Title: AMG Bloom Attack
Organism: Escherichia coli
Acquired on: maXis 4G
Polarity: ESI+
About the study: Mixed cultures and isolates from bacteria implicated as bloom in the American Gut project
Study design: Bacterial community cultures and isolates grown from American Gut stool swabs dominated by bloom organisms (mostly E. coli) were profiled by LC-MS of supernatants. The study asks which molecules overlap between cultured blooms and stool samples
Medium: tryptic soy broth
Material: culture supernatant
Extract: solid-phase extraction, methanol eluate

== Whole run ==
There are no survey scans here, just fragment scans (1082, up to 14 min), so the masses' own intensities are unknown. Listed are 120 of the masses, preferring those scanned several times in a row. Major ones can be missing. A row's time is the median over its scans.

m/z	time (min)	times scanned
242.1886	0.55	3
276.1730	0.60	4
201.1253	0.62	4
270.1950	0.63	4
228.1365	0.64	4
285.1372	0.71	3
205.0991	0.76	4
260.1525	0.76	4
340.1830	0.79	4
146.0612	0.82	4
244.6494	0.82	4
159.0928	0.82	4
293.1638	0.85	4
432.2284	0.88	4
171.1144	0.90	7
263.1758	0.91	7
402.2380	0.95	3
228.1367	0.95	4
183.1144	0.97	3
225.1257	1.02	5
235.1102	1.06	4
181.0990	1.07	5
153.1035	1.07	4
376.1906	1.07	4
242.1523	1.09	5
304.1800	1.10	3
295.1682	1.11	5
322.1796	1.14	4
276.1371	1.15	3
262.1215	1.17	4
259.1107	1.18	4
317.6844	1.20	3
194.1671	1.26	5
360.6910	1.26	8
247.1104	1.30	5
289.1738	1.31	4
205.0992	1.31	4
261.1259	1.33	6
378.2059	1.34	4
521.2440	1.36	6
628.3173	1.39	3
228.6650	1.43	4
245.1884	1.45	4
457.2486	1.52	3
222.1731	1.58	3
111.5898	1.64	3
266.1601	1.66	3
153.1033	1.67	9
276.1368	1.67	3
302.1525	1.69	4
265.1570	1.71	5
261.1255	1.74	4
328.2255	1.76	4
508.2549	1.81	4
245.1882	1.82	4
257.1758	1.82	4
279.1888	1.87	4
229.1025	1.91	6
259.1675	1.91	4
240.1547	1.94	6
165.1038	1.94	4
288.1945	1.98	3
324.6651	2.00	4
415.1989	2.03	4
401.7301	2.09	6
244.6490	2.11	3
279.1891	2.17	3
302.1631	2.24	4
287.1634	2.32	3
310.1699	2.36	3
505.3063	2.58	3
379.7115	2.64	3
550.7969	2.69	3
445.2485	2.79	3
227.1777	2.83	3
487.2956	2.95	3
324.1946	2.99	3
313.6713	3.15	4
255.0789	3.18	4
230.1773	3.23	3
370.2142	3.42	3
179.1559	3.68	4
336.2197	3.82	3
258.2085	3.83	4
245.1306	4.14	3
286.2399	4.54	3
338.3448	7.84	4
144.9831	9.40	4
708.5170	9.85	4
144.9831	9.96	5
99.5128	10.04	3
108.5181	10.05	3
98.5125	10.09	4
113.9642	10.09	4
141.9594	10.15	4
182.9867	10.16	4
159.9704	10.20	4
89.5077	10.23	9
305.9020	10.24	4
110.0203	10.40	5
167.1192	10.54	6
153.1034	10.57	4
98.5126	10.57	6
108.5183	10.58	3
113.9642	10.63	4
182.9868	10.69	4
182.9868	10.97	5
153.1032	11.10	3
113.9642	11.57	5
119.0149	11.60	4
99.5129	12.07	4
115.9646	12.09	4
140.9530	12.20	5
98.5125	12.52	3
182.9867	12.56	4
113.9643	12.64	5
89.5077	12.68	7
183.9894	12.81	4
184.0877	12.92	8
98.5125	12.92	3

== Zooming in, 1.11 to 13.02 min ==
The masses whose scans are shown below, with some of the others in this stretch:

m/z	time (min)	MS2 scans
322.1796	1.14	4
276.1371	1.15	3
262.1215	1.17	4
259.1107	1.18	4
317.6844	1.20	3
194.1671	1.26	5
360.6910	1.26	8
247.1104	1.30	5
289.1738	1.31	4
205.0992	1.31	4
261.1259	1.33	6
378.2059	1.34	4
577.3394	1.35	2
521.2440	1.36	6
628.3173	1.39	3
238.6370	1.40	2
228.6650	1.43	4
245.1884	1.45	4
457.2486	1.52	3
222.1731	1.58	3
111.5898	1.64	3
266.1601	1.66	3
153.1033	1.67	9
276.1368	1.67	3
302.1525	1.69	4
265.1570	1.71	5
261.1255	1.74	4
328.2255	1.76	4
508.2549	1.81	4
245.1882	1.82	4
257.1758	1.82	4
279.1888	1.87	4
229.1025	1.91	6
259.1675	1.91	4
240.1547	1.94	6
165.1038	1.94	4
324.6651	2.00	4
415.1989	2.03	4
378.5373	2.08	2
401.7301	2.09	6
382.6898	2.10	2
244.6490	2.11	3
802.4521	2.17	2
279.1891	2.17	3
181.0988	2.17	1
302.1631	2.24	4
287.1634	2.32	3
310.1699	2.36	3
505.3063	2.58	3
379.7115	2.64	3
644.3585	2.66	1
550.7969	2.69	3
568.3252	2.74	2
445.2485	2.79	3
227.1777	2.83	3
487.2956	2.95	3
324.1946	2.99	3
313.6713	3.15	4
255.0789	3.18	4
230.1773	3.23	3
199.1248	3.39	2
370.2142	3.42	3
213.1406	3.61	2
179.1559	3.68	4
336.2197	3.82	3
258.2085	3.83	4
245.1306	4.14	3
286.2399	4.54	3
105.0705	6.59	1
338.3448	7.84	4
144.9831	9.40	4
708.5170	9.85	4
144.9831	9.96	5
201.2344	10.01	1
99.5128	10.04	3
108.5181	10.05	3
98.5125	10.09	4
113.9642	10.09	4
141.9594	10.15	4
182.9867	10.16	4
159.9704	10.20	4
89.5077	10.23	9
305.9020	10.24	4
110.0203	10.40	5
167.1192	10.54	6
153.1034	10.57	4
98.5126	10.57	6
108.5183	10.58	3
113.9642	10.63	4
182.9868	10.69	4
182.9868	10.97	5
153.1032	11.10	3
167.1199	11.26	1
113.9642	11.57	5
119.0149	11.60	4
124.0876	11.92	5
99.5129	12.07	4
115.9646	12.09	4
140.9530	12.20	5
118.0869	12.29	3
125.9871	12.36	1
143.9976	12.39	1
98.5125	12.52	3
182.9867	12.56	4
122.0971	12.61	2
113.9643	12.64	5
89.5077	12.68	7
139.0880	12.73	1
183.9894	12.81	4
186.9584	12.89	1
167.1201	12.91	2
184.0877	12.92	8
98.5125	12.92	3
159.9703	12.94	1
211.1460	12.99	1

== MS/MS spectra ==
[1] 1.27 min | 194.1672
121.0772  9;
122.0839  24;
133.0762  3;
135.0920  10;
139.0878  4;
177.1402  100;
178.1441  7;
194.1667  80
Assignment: Ion C11H20N3+, likely [M+H]+ of C11H19N3; structure open. Likely class: Diazines.
Fragment ions:
121.0772 C7H9N2+ (C4H11N lost)
135.0920 C8H11N2+ (C3H9N lost)
177.1402 C11H17N2+ (NH3 lost)
194.1667 precursor

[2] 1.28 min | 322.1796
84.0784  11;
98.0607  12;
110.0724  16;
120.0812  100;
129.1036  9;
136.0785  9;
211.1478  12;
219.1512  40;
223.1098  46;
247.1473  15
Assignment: Tentatively Val-Phe-Gly, CC(C)C(N)C(=O)NC(Cc1ccccc1)C(=O)NCC(=O)O or a related isomer (C16H23N3O4, [M+H]+). This scan alone may not settle the call.
Fragment ions:
98.0607 C5H8NO+
110.0724 C5H8N3+
120.0812 C8H10N+
129.1036 C6H13N2O+
219.1512 C13H19N2O+
223.1098 C11H15N2O3+ (C5H9NO lost)
247.1473 C14H19N2O2+ (C2H5NO2 lost)

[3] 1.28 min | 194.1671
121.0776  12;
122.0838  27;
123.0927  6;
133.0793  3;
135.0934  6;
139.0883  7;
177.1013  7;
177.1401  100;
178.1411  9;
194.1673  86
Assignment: Ion C11H20N3+, likely [M+H]+ of C11H19N3; structure open.
Fragment ions:
121.0776 C7H9N2+ (C4H11N lost)
123.0927 C7H11N2+ (C4H9N lost)
135.0934 C8H11N2+ (C3H9N lost)
177.1401 C11H17N2+ (NH3 lost)
194.1673 precursor

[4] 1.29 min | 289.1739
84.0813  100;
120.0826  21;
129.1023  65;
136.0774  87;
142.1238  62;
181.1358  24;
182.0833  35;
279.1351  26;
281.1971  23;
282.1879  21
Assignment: By mass alone: 84.0813 C5H10N+. Often a marker: 84.0813 (lysine or pipecolate immonium); isomers are possible. No confident formula. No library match.

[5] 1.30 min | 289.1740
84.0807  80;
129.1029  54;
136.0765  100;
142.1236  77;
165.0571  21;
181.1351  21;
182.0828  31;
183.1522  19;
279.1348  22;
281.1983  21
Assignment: By mass alone: 84.0807 C5H10N+. Often a marker: 84.0807 (lysine or pipecolate immonium); isomers are possible. Tentative formulas, best first: C13H25N2O5+, score 0.09. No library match.

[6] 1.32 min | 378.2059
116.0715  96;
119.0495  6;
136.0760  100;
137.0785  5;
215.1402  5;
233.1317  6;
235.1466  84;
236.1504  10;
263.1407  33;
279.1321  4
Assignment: Likely Tyr-Val-Pro, CC(C)C(NC(=O)C(N)Cc1ccc(O)cc1)C(=O)N1CCCC1C(=O)O or a close isomer (C19H27N3O5, [M+H]+).
Fragment ions:
116.0715 C5H10NO2+
119.0495 C8H7O+
136.0760 C8H10NO+
215.1402 C10H19N2O3+
235.1466 C13H19N2O2+
263.1407 C14H19N2O3+

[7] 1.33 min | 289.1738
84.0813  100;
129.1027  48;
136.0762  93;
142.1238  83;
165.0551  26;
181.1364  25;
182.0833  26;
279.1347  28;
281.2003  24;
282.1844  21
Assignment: By mass alone: 84.0813 C5H10N+. Often a marker: 84.0813 (lysine or pipecolate immonium); isomers are possible. No confident formula. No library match.

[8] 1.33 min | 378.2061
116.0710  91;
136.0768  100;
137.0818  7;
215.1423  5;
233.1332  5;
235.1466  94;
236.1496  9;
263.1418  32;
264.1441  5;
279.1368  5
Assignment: Likely Tyr-Val-Pro, CC(C)C(NC(=O)C(N)Cc1ccc(O)cc1)C(=O)N1CCCC1C(=O)O or a close isomer (C19H27N3O5, [M+H]+).
Fragment ions:
116.0710 C5H10NO2+
136.0768 C8H10NO+
233.1332 C18H17+
235.1466 C13H19N2O2+
263.1418 C14H19N2O3+
279.1368 C14H19N2O4+ (C5H9NO lost)

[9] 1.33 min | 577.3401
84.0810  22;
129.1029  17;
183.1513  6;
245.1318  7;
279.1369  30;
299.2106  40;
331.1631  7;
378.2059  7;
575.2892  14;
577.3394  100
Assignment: Ion C28H45N6O7+, likely [M+H]+ of C28H44N6O7; structure open.
Fragment ions:
84.0810 C5H10N+
129.1029 C6H13N2O+
183.1513 C10H19N2O+
331.1631 C13H23N4O6+
378.2059 C19H28N3O5+
577.3394 precursor

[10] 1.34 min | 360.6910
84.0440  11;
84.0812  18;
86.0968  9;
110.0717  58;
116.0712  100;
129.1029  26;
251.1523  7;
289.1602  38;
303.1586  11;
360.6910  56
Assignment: By mass alone: 116.0712 C5H10NO2+, 86.0968 C5H12N+, 84.0812 C5H10N+. Often a marker: 84.0812 (lysine or pipecolate immonium); isomers are possible. No confident formula. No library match.

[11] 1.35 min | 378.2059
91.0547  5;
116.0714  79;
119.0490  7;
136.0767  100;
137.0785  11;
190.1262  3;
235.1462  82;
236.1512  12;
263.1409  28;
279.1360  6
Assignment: Ion C19H28N3O5+, likely [M+H]+ of C19H27N3O5; structure open.
Fragment ions:
91.0547 C7H7+
116.0714 C5H10NO2+
119.0490 C8H7O+
136.0767 C8H10NO+
235.1462 C13H19N2O2+
263.1409 C14H19N2O3+
279.1360 C14H19N2O4+ (C5H9NO lost)
Structure candidates for C19H27N3O5 [M+H]+, most likely first:
27% Val-Tyr-Pro, CC(C)C(N)C(=O)NC(Cc1ccc(O)cc1)C(=O)N1CCCC1C(=O)O
20% Tyr-Val-Pro, CC(C)C(NC(=O)C(N)Cc1ccc(O)cc1)C(=O)N1CCCC1C(=O)O
53% other

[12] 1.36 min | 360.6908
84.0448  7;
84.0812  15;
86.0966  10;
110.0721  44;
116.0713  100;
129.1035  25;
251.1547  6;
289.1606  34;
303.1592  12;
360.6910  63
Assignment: By mass alone: 116.0713 C5H10NO2+, 86.0966 C5H12N+, 84.0812 C5H10N+. No confident formula. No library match.

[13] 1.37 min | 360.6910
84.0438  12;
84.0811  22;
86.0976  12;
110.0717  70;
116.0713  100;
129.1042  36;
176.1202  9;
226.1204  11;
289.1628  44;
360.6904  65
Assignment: By mass alone: 129.1042 C6H13N2O+, 116.0713 C5H10NO2+, 86.0976 C5H12N+, 84.0811 C5H10N+. Often a marker: 84.0811 (lysine or pipecolate immonium); isomers are possible. No confident formula. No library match.

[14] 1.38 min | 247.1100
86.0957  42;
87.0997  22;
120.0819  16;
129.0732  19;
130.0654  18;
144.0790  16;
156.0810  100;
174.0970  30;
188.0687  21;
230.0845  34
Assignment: Ion C13H15N2O3+, likely [M+H]+ of C13H14N2O3; structure open.
Fragment ions:
120.0819 C8H10N+
130.0654 C9H8N+
156.0810 C11H10N+ (C2H5NO3 lost)
230.0845 C13H12NO3+ (NH3 lost)
Structure candidates for C13H14N2O3 [M+H]+, most likely first:
43% O=C(O)C1Cc2c([nH]c3ccccc23)C(CO)N1
4% 2-amino-5-(1H-indol-3-yl)-4-oxopentanoic acid, NC(CC(=O)Cc1c[nH]c2ccccc12)C(=O)O
53% other

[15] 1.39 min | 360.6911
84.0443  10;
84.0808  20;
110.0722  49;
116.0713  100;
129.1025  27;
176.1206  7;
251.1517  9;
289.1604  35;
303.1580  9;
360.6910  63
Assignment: By mass alone: 116.0713 C5H10NO2+, 84.0808 C5H10N+. Often a marker: 84.0808 (lysine or pipecolate immonium); isomers are possible. No confident formula. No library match.

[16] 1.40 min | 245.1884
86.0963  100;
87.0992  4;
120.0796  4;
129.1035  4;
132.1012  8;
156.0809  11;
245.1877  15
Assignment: Likely Leucylleucine, CC(C)CC(N)C(=O)NC(CC(C)C)C(=O)O or a close isomer (C12H24N2O3, [M+H]+).
Fragment ions:
86.0963 C5H12N+
132.1012 C6H14NO2+
245.1877 precursor

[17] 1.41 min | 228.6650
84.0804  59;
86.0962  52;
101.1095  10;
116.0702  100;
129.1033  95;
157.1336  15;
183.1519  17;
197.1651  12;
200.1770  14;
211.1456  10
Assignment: No confident formula. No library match.

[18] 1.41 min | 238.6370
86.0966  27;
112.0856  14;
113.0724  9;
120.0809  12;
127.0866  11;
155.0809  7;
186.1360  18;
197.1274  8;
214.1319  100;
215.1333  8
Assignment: No confident formula. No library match.

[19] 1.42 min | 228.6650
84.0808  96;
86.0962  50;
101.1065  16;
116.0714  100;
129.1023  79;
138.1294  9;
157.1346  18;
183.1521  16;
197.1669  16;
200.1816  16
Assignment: No confident formula. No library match.

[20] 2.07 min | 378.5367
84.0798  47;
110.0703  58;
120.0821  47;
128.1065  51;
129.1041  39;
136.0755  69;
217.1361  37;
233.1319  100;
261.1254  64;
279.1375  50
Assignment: By mass alone: 129.1041 C6H13N2O+, 120.0821 C8H10N+, 84.0798 C5H10N+. Often a marker: 120.0821 (phenylalanine immonium), 84.0798 (lysine or pipecolate immonium); isomers are possible. No confident formula. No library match.

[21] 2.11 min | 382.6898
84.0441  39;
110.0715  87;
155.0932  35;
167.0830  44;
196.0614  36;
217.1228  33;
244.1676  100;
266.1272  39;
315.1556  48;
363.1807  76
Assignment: No confident formula. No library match.

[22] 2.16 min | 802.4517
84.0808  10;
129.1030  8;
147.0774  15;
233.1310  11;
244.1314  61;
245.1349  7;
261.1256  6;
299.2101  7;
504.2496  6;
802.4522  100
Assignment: Tentatively CC(NC(=O)C(N)CCCCN)C(=O)NC(C(=O)N1CCCC1C(=O)NC(Cc1ccc(O)cc1)C(=O)N1CCCC1C(=O)NC(CCC(N)=O)C(=O)O)C(C)C or a related isomer (C38H59N9O10, [M+H]+).
Fragment ions:
84.0808 C5H10N+
129.1030 C6H13N2O+
147.0774 C5H11N2O3+
233.1310 C13H17N2O2+
802.4522 precursor

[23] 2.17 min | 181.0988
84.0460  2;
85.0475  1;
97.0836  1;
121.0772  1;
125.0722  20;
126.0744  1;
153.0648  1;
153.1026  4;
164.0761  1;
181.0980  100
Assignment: Composition C9H13N2O2+; not identified further. This scan alone may not settle the call.
Fragment ions:
84.0460 C4H6NO+ (C5H7NO lost)
121.0772 C7H9N2+ (C2H4O2 lost)
125.0722 C6H9N2O+ (C3H4O lost)
153.1026 C8H13N2O+ (CO lost)
181.0980 precursor

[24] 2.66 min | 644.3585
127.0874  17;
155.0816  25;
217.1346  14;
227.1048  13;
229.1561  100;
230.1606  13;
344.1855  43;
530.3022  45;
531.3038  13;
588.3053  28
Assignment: No confident formula. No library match.

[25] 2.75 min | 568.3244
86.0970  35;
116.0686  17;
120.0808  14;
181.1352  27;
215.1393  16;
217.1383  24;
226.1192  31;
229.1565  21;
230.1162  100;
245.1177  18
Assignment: By mass alone: 86.0970 C5H12N+. Often a marker: 86.0970 (leucine or isoleucine immonium); isomers are possible. No confident formula. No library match.

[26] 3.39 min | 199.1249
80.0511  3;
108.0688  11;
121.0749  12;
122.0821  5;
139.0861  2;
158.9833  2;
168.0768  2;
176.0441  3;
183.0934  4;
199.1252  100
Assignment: Composition C13H15N2+; not identified further. This scan alone may not settle the call.

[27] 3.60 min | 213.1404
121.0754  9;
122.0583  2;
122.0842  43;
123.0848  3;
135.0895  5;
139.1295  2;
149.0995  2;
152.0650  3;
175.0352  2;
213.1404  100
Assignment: Ion C14H17N2+, likely [M+H]+ of C14H16N2; structure open. This scan alone may not settle the call.
Fragment ions:
121.0754 C7H9N2+ (C7H8 lost)
213.1404 precursor

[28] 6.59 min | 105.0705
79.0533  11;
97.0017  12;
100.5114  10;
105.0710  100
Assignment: Composition C8H9+; not identified further. This scan alone may not settle the call.

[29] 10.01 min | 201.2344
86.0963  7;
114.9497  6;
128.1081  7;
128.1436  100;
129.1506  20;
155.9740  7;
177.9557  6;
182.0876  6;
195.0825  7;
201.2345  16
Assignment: Ion C12H29N2+, likely [M+H]+ of C12H28N2; structure open. This scan alone may not settle the call.
Fragment ions:
86.0963 C5H12N+
128.1436 C8H18N+ (C4H11N lost)
201.2345 precursor
Structure candidates for C12H28N2 [M+H]+, most likely first:
12% N,N,N',N'-tetraethylbutane-1,4-diamine, CCN(CC)CCCCN(CC)CC
88% other

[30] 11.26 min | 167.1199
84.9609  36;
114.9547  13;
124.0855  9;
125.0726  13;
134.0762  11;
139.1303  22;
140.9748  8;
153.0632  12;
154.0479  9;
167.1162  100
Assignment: Losses from the precursor: C3H6 to 125.0726. No confident formula. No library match.

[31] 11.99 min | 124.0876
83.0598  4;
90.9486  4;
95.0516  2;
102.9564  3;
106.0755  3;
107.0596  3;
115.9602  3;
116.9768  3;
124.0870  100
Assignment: Best ion formula, uncertain: C6H10N3+.

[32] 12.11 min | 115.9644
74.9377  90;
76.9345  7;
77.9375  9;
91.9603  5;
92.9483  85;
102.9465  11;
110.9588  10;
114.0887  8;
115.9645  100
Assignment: Reads as inorganic or metal-containing ion.

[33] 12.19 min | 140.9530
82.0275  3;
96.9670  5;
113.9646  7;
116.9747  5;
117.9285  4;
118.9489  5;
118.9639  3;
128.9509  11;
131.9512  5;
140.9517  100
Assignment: No confident formula. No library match.

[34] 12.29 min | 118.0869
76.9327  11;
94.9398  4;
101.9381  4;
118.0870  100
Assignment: Best ion formula, uncertain: C5H12NO2+.

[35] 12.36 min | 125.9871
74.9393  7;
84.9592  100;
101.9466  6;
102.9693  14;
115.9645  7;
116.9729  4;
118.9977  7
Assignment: Reads as inorganic or metal-containing ion.

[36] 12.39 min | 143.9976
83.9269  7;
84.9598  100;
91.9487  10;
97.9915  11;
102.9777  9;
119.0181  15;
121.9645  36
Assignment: Reads as inorganic or metal-containing ion.

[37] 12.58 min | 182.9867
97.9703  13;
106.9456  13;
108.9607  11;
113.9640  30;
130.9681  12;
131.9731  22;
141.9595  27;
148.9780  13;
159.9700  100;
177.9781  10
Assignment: Reads as inorganic or metal-containing ion. This scan alone may not settle the call.

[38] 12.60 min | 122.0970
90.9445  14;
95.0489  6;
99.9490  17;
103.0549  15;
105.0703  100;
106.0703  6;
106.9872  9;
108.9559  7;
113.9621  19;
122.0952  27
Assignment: Composition C8H12N+; not identified further. This scan alone may not settle the call.
Fragment ions:
105.0703 C8H9+ (NH3 lost)

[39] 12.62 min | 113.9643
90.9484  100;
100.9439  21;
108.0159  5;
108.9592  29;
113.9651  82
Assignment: Likely iron adduct ion: FeC2H4NO+.

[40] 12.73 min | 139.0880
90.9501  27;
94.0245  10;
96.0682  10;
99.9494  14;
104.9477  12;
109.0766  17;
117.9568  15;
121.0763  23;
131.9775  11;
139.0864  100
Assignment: Composition C7H11N2O+; not identified further. This scan alone may not settle the call.

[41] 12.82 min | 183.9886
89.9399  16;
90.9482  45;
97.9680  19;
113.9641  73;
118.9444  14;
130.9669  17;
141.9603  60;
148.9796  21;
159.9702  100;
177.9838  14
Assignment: Reads as inorganic or metal-containing ion.

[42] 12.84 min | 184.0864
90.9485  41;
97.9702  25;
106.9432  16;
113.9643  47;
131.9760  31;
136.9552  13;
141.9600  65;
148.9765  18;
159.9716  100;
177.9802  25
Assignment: Reads as inorganic or metal-containing ion.

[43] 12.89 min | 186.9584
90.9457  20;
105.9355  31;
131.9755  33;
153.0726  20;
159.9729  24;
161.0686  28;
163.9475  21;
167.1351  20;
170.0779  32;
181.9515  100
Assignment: Reads as inorganic or metal-containing ion. This scan alone may not settle the call.

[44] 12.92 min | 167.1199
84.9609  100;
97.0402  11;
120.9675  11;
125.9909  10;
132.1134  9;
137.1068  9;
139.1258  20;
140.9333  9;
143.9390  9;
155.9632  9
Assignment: Best ion formula, uncertain: C9H15N2O+. This scan alone may not settle the call. Much of the strong signal is not assigned to this ion.

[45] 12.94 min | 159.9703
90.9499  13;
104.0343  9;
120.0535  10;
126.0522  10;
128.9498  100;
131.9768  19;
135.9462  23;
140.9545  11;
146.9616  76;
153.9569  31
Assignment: Reads as inorganic or metal-containing ion.

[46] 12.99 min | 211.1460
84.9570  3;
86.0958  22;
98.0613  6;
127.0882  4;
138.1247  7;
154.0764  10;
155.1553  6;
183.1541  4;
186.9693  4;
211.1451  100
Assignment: Tentatively Cyclo(proline-leucine), CC(C)CC1NC(=O)C2CCCN2C1=O or a related isomer (C11H18N2O2, [M+H]+).
Fragment ions:
86.0958 C5H12N+
98.0613 C5H8NO+
127.0882 C6H11N2O+ (C5H8O lost)
155.1553 C9H19N2+ (C2O2 lost)
211.1451 precursor

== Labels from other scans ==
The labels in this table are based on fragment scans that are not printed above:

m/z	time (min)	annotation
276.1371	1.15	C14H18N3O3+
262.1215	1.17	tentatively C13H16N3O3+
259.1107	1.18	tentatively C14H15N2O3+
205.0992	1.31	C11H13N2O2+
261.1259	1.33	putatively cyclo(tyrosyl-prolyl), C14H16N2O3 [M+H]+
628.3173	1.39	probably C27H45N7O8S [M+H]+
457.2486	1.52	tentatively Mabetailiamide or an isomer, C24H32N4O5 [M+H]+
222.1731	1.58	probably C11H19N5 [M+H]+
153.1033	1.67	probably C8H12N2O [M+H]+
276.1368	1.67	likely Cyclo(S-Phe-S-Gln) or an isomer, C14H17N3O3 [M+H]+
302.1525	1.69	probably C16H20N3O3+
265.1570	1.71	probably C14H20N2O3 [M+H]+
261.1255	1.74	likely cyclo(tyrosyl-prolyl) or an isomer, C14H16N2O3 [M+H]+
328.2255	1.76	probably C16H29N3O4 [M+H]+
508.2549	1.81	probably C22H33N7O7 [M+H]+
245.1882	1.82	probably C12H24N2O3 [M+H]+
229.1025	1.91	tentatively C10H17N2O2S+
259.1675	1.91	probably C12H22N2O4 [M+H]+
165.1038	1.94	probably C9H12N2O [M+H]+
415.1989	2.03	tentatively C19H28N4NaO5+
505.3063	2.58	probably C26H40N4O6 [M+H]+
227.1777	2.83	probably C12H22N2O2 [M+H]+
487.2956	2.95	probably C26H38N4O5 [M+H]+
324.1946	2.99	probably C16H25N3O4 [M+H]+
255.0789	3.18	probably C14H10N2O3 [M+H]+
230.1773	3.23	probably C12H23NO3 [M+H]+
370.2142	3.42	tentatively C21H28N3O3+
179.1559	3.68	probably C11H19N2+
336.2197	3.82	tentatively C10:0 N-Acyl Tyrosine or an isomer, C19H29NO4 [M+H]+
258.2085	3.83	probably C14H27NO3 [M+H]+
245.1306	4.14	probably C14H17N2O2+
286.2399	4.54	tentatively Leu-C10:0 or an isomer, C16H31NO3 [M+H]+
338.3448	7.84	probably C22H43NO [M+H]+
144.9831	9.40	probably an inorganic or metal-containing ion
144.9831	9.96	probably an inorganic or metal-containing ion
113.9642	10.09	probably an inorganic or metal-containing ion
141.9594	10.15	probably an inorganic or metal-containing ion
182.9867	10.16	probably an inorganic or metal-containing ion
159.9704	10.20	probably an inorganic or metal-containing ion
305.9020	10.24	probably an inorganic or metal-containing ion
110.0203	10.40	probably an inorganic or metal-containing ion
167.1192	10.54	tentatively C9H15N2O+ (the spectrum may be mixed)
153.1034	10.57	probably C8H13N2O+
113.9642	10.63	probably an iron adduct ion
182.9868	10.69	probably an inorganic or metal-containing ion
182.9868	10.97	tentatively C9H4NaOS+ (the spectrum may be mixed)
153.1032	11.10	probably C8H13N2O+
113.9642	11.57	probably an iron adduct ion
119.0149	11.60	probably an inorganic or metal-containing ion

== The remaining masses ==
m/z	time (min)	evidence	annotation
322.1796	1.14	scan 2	tentatively Val-Phe-Gly or an isomer, C16H23N3O4 [M+H]+
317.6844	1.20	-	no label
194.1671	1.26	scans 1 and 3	probably C11H19N3 [M+H]+
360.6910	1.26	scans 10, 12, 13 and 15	no label
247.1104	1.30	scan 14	probably C13H14N2O3 [M+H]+
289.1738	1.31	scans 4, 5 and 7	no label
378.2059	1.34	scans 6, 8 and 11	likely Tyr-Val-Pro or an isomer, C19H27N3O5 [M+H]+
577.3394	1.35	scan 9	probably C28H44N6O7 [M+H]+
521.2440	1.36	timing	probably [2M+H]+ of the molecule that gives 261.1259 (putatively cyclo(tyrosyl-prolyl))
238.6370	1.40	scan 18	no label
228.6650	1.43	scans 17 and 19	no label
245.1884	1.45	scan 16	likely Leucylleucine or an isomer, C12H24N2O3 [M+H]+
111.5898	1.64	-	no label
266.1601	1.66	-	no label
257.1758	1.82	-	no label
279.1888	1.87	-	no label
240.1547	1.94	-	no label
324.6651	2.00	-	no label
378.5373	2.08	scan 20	no label
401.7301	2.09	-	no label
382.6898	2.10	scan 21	no label
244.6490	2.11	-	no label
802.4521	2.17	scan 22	tentatively CC(NC(=O)C(N)CCCCN)C(=O)NC(C(=O)N1CCCC1C(=O)NC(Cc1ccc(O)cc1)C(=O)N1CCCC1C(=O)NC(CCC(N)=O)C(=O)O)C(C)C or an isomer, C38H59N9O10 [M+H]+
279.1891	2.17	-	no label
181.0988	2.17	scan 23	probably C9H13N2O2+
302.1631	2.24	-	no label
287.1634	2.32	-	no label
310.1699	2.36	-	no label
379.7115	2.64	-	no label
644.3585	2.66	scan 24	no label
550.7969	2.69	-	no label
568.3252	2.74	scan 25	no label
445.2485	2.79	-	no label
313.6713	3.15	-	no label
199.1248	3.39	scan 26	probably C13H15N2+
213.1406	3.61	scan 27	probably C14H16N2 [M+H]+
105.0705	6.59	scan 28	probably C8H9+
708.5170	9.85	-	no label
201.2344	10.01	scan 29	probably C12H28N2 [M+H]+
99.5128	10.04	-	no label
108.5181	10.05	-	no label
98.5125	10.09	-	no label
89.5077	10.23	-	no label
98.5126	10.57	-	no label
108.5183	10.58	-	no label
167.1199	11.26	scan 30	no label
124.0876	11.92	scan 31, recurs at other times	tentatively C6H10N3+ (perhaps background, or a peak's tail)
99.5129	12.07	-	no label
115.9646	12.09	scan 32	probably an inorganic or metal-containing ion
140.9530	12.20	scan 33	no label
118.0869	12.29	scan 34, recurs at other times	tentatively C5H12NO2+ (perhaps background, or a peak's tail)
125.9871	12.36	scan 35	probably an inorganic or metal-containing ion
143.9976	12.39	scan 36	probably an inorganic or metal-containing ion
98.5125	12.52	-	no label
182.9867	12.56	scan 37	probably an inorganic or metal-containing ion
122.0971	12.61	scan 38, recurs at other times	probably C8H12N+ (perhaps background, or a peak's tail)
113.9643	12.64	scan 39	probably an iron adduct ion
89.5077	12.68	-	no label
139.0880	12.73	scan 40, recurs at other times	probably C7H11N2O+ (perhaps background, or a peak's tail)
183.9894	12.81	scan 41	probably an inorganic or metal-containing ion
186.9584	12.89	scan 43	probably an inorganic or metal-containing ion
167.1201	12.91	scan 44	tentatively C9H15N2O+ (the spectrum may be mixed)
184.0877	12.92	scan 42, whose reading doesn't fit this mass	no label
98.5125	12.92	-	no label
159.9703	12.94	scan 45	probably an inorganic or metal-containing ion
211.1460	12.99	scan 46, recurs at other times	tentatively Cyclo(proline-leucine) or an isomer, C11H18N2O2 [M+H]+ (perhaps background, or a peak's tail)

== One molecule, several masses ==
- At 1.33 min, 2 masses probably come from one molecule, putatively cyclo(tyrosyl-prolyl) (C14H16N2O3): 261.1259 [M+H]+ and 521.2440 [2M+H]+.